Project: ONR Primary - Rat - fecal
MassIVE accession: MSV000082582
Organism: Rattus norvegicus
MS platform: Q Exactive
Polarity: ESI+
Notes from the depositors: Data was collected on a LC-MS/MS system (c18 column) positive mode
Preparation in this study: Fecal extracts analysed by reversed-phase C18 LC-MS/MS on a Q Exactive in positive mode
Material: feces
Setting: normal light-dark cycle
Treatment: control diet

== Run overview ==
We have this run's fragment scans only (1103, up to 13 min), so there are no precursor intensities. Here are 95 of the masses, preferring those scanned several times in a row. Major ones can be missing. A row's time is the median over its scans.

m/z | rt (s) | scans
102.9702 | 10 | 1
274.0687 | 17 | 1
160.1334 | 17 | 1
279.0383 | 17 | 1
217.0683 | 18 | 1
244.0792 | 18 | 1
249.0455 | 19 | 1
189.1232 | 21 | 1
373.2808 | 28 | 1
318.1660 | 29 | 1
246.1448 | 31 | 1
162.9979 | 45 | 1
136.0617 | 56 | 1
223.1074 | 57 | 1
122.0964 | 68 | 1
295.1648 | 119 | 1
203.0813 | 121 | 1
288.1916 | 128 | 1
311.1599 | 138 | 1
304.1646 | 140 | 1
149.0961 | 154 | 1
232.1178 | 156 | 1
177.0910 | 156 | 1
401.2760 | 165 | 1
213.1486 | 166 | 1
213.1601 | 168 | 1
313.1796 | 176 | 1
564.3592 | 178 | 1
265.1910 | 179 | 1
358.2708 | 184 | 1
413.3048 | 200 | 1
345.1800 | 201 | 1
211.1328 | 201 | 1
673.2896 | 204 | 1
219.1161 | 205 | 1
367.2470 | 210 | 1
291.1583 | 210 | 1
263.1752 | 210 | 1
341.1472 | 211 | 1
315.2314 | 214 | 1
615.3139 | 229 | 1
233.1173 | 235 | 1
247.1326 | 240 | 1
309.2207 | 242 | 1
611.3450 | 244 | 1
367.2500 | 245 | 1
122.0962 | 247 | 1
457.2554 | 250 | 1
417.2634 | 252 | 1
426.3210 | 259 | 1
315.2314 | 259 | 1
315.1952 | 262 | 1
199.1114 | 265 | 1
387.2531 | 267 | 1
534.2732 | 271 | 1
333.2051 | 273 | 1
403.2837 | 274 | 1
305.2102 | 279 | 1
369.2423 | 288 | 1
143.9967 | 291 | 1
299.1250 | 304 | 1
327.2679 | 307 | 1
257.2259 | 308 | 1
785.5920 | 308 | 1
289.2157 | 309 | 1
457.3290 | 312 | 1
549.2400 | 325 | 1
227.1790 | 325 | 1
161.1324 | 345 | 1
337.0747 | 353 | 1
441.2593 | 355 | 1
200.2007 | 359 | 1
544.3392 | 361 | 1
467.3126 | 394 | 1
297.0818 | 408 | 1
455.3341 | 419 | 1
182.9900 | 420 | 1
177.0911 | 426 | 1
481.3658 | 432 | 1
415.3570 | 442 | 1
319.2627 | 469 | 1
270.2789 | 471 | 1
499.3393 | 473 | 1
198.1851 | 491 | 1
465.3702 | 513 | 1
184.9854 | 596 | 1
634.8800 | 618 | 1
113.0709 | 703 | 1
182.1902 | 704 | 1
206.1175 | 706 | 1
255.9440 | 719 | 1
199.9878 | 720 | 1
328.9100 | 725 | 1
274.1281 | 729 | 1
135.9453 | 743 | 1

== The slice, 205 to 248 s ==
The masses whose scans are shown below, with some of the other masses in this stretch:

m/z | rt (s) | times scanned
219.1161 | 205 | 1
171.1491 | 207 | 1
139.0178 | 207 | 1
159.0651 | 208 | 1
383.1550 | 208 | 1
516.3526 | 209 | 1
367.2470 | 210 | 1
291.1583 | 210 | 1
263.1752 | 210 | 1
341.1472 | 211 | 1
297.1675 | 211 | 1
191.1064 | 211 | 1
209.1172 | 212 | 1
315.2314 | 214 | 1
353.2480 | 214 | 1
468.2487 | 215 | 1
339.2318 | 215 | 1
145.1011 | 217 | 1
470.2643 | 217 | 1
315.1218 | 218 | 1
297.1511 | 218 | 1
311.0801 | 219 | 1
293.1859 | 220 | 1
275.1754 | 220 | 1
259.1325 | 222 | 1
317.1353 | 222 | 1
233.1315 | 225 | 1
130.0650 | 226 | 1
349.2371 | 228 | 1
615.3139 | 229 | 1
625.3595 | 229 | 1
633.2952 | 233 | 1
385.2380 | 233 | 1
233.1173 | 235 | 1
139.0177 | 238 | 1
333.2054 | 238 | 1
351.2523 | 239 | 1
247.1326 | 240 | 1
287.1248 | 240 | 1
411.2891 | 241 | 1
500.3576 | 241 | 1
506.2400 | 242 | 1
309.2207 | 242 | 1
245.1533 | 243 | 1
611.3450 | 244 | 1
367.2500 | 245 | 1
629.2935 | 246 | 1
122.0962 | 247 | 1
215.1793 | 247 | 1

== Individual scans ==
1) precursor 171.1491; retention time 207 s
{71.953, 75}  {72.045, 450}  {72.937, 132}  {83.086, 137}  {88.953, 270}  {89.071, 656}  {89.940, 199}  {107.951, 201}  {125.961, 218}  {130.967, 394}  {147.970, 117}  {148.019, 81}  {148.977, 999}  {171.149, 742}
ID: Best ion formula, uncertain: C9H19N2O+. Some main peaks are unassigned, so the spectrum may be mixed.

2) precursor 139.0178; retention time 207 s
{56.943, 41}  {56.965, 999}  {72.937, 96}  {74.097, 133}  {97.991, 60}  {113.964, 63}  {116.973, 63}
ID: Reads as inorganic or metal-containing ion.

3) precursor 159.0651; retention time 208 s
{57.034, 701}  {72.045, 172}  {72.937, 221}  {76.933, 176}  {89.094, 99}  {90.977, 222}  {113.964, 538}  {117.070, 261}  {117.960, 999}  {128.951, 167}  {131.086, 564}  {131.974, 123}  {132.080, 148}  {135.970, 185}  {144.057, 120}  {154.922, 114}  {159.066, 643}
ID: Best ion formula, uncertain: C7H11O4+. A better scan would help confirm this.

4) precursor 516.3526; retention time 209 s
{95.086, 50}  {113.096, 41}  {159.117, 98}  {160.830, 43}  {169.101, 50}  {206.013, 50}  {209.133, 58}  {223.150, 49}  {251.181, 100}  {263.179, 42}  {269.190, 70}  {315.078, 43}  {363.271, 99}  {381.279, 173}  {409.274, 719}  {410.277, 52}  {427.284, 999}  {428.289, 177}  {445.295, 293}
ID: C27H50NO8+; most likely C27H46O8 as [M+NH4]+. No structure assigned. Class: Steroids and steroid derivatives.
Peak assignments:
445.295 = C27H41O5+
427.284 = C27H39O4+
381.279 = C26H37O2+
269.190 = C19H25O+
263.179 = C20H23+
209.133 = C16H17+
169.101 = C13H13+
159.117 = C12H15+
113.096 = C7H13O+
95.086 = C7H11+

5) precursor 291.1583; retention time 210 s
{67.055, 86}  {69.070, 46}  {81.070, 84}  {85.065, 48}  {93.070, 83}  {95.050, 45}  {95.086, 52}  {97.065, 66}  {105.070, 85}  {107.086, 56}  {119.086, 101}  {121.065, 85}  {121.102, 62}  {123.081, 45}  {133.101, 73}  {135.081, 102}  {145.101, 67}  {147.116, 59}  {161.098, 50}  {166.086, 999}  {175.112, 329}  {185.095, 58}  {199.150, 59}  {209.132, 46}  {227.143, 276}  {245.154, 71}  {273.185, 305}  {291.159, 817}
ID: Best ion formula, uncertain: C17H23O4+.

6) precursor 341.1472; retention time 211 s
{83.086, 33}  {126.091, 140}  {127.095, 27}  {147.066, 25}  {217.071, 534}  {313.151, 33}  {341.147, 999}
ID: Best ion formula, uncertain: C17H22N2NaO4+. A better scan would help confirm this.
Peak assignments:
341.147 = precursor
217.071 = C10H12NNaO3+•
147.066 = C6H11O4+
126.091 = C7H12NO+
83.086 = C6H11+

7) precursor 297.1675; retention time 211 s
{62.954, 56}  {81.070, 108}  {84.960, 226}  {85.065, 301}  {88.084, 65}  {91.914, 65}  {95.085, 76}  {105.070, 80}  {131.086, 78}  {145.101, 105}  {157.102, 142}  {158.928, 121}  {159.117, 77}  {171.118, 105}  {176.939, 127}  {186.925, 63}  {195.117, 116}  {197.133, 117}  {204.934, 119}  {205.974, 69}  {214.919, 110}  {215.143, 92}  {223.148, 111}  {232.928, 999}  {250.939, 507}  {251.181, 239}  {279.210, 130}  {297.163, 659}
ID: Reads as inorganic or metal-containing ion. A better scan would help confirm this.

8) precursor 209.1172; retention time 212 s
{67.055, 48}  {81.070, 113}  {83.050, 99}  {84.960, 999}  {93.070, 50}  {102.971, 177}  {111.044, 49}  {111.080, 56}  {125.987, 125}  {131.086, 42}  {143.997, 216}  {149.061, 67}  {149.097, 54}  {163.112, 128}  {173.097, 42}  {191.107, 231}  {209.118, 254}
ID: Composition C12H17O3+; not identified further. Some main peaks are unassigned, so the spectrum may be mixed.

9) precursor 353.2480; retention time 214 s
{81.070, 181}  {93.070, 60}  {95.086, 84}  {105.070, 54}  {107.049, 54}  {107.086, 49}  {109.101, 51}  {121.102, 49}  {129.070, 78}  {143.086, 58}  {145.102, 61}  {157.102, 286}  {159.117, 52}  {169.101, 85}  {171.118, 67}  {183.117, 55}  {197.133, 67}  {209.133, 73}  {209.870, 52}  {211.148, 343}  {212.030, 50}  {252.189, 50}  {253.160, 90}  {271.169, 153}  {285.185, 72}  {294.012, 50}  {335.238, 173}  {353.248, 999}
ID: Best ion formula, uncertain: C24H33O2+.
Peak assignments:
353.248 = precursor
335.238 = C24H31O+ (loss of H2O)
285.185 = C19H25O2+ (loss of C5H8)
271.169 = C18H23O2+ (loss of C6H10)
211.148 = C16H19+
209.133 = C16H17+
197.133 = C15H17+
183.117 = C14H15+
171.118 = C13H15+
169.101 = C13H13+
159.117 = C12H15+
157.102 = C12H13+
145.102 = C11H13+
143.086 = C11H11+
129.070 = C10H9+
121.102 = C9H13+
109.101 = C8H13+
107.086 = C8H11+
107.049 = C7H7O+
105.070 = C8H9+
95.086 = C7H11+
93.070 = C7H9+
81.070 = C6H9+

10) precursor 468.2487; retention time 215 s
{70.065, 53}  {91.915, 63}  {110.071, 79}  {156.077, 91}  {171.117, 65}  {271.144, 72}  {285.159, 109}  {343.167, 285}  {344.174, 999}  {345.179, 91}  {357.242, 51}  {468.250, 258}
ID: Best ion formula, uncertain: C26H34N3O5+. May be an in-source fragment.
Peak assignments:
468.250 = precursor
357.242 = C23H33O3+
344.174 = C19H24N2O4+•
285.159 = C17H21N2O2+
271.144 = C16H19N2O2+
171.117 = C13H15+
156.077 = C6H10N3O2+
110.071 = C5H8N3+
70.065 = C4H8N+

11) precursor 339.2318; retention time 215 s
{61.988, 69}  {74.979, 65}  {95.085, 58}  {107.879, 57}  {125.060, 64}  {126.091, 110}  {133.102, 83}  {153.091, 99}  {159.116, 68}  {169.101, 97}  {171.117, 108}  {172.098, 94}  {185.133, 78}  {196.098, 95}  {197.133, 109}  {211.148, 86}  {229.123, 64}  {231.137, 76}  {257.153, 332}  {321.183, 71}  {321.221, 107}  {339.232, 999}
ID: Best ion formula, uncertain: C23H31O2+.
Chance of each structure:
C=C1C=C2CCC3C(=CCC4(C)C3CCC43CCC(=O)O3)C2(C)CC1 as [M+H]+, p=0.13
C=C1C=C2CC(C)C3C(=CCC4C3CCC43CCC(=O)O3)C2(C)CC1 as [M+H]+, p=0.09
Calcitroate, C=C1C(=CC=C2CCCC3(C)C2CCC3C(C)CC(=O)O)CC(O)CC1O as [M+H-2H2O]+, p=0.06
C=CC1CC2=CC(=O)CCC2C2CCC3(C)C(CCC34C=CCO4)C12 as [M+H]+, p=0.06
something else, p=0.66
Peak assignments:
339.232 = precursor
321.221 = C23H29O+ (loss of H2O)
257.153 = C17H21O2+ (loss of C6H10)
229.123 = C15H17O2+
211.148 = C16H19+
197.133 = C15H17+
185.133 = C14H17+
171.117 = C13H15+
169.101 = C13H13+
159.116 = C12H15+
153.091 = C9H13O2+
133.102 = C10H13+
125.060 = C7H9O2+
95.085 = C7H11+

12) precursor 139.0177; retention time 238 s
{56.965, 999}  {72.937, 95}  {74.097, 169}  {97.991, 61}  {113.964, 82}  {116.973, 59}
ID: Reads as inorganic or metal-containing ion.

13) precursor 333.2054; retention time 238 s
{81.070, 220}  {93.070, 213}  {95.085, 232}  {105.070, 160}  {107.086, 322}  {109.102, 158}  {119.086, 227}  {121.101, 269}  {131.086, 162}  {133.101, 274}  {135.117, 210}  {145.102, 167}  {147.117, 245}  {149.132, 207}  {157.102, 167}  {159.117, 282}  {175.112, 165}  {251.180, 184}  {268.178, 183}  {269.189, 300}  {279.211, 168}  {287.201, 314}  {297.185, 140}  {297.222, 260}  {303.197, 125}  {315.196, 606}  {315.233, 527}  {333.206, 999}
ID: C20H29O4+; most likely C20H28O4 as [M+H]+. No structure assigned.
Peak assignments:
333.206 = precursor
315.196 = C20H27O3+ (loss of H2O)
297.185 = C20H25O2+ (loss of 2 H2O)
287.201 = C19H27O2+ (loss of CH2O2)
269.189 = C19H25O+ (loss of CH2O2 + H2O)
251.180 = C19H23+
175.112 = C12H15O+
159.117 = C12H15+
157.102 = C12H13+
149.132 = C11H17+
147.117 = C11H15+
145.102 = C11H13+
135.117 = C10H15+
133.101 = C10H13+
131.086 = C10H11+
121.101 = C9H13+
119.086 = C9H11+
109.102 = C8H13+
107.086 = C8H11+
105.070 = C8H9+
95.085 = C7H11+
93.070 = C7H9+
81.070 = C6H9+

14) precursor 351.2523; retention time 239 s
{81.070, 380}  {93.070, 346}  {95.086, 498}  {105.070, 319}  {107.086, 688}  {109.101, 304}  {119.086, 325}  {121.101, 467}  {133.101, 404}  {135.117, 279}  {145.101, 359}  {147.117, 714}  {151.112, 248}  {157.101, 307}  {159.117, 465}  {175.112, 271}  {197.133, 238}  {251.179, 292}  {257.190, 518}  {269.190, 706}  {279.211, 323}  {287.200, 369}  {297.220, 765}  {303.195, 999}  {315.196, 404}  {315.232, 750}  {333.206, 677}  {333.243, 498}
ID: Best ion formula, uncertain: C21H35O4+.
Chance of each structure for C21H34O4 [M+H]+:
3alpha,20alpha,21-Trihydroxy-5beta-pregnane-11-one, CC12CC(=O)C3C(CCC4CC(O)CCC43C)C1CCC2C(O)CO, p=0.13
Pregnanetriolone, CC(O)C1(O)CCC2C3CCC4CC(O)CCC4(C)C3C(=O)CC21C, p=0.06
something else, p=0.81
Peak assignments:
333.243 = C21H33O3+ (loss of H2O)
315.232 = C21H31O2+ (loss of 2 H2O)
303.195 = C19H27O3+
287.200 = C19H27O2+
279.211 = C21H27+
269.190 = C19H25O+
257.190 = C18H25O+
251.179 = C19H23+
175.112 = C12H15O+
159.117 = C12H15+
157.101 = C12H13+
151.112 = C10H15O+
147.117 = C11H15+
145.101 = C11H13+
135.117 = C10H15+
133.101 = C10H13+
121.101 = C9H13+
119.086 = C9H11+
109.101 = C8H13+
107.086 = C8H11+
105.070 = C8H9+
95.086 = C7H11+
93.070 = C7H9+
81.070 = C6H9+

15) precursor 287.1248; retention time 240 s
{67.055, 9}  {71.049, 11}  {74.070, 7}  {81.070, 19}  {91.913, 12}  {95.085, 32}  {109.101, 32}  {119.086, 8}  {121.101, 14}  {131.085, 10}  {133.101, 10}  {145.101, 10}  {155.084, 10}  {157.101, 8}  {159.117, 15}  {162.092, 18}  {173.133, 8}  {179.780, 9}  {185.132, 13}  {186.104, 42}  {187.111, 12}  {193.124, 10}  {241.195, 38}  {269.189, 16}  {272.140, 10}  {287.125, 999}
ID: Best ion formula, uncertain: C15H20NaO4+. A better scan would help confirm this.
Peak assignments:
287.125 = precursor
187.111 = C13H15O+
186.104 = C13H14O+•
185.132 = C14H17+
173.133 = C13H17+
159.117 = C12H15+
157.101 = C12H13+
145.101 = C11H13+
133.101 = C10H13+
131.085 = C10H11+
121.101 = C9H13+
119.086 = C9H11+
109.101 = C8H13+
95.085 = C7H11+
81.070 = C6H9+
71.049 = C4H7O+
67.055 = C5H7+

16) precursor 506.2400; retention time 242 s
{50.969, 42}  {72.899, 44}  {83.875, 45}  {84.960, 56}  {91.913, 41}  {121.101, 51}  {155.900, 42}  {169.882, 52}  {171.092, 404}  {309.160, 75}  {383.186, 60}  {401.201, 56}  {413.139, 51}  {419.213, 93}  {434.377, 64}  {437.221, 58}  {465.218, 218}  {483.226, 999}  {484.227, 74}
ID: By mass alone: 171.092 C11H11N2+, 121.101 C9H13+. Formula: undetermined. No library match.

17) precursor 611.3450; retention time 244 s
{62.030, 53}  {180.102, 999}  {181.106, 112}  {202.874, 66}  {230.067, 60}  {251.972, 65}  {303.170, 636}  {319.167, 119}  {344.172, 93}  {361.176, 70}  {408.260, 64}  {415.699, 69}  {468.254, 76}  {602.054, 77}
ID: C33H47N4O7+; most likely C33H46N4O7 as [M+H]+. No structure assigned. A better scan would help confirm this.
Peak assignments:
468.254 = C31H34NO3+
361.176 = C19H25N2O5+
319.167 = C20H21N3O+•
303.170 = C17H23N2O3+
230.067 = C9H12NO6+
180.102 = C10H14NO2+

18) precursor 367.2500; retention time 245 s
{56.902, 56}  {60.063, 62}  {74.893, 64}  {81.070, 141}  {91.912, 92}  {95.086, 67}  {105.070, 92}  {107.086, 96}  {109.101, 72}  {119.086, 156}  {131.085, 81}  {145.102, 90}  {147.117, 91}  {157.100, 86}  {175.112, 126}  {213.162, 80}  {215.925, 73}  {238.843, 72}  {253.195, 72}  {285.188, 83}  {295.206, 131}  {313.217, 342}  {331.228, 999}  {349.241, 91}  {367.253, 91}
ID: Neutral losses: 2 H2O to 331.228. By mass alone: 147.117 C11H15+, 145.102 C11H13+, 131.085 C10H11+, 119.086 C9H11+, 109.101 C8H13+, 107.086 C8H11+, 105.070 C8H9+, 95.086 C7H11+, 81.070 C6H9+. Formula: undetermined. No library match.

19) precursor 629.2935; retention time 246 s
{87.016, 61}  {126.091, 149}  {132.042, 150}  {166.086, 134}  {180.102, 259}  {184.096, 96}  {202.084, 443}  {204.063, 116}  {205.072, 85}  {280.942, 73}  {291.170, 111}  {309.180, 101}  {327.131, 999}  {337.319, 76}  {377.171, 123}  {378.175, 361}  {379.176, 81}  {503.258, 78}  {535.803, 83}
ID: Best ion formula, uncertain: C33H42N4NaO7+. Class: Tetrapyrroles and derivatives. A better scan would help confirm this.
Peak assignments:
377.171 = C19H25N2O6+
309.180 = C16H25N2O4+
291.170 = C16H23N2O3+
205.072 = C9H9N4O2+
204.063 = C9H11NNaO3+
202.084 = C10H13NNaO2+
180.102 = C10H14NO2+
166.086 = C9H12NO2+
132.042 = C6H7NNaO+
126.091 = C7H12NO+

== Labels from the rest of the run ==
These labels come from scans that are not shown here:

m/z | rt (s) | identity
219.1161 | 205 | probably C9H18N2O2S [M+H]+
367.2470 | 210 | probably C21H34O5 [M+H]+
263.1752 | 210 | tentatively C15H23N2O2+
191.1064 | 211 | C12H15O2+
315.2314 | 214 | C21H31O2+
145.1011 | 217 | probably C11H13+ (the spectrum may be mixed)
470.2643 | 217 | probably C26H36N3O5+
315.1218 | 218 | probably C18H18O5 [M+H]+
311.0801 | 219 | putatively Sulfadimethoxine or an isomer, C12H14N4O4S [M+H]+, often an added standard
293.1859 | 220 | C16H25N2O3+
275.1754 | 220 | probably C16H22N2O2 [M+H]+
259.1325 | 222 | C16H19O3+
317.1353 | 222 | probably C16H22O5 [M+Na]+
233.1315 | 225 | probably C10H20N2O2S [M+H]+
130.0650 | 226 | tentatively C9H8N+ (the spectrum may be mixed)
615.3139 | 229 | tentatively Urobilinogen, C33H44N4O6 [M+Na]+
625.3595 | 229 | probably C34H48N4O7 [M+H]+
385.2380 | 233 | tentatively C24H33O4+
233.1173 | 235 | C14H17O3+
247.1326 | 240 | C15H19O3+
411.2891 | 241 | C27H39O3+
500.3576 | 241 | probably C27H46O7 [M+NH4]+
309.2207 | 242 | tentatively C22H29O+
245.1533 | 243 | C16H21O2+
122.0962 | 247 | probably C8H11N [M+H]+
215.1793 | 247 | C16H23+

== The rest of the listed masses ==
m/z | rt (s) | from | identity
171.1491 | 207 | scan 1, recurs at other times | tentatively C9H19N2O+ (the spectrum may be mixed) (perhaps background, or a peak's tail)
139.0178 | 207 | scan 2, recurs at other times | probably an inorganic or metal-containing ion (perhaps background, or a peak's tail)
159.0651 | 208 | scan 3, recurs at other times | tentatively C7H11O4+ (perhaps background, or a peak's tail)
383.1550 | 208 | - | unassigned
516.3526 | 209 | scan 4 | probably C27H46O8 [M+NH4]+
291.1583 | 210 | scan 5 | tentatively C17H23O4+
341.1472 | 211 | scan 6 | tentatively C17H22N2NaO4+
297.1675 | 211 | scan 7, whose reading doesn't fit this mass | unassigned
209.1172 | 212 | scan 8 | probably C12H17O3+ (the spectrum may be mixed)
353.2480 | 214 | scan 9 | tentatively C24H33O2+
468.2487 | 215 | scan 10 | tentatively C26H34N3O5+
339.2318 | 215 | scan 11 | tentatively C23H31O2+
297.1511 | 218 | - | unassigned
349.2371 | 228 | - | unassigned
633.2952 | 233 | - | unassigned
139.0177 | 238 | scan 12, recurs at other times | probably an inorganic or metal-containing ion (perhaps background, or a peak's tail)
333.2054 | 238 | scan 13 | probably C20H28O4 [M+H]+
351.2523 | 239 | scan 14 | tentatively C21H35O4+
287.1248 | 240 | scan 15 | tentatively C15H20NaO4+
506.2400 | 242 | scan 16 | unassigned
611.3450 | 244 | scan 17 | probably C33H46N4O7 [M+H]+
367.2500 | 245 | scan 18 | unassigned
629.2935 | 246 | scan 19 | tentatively C33H42N4NaO7+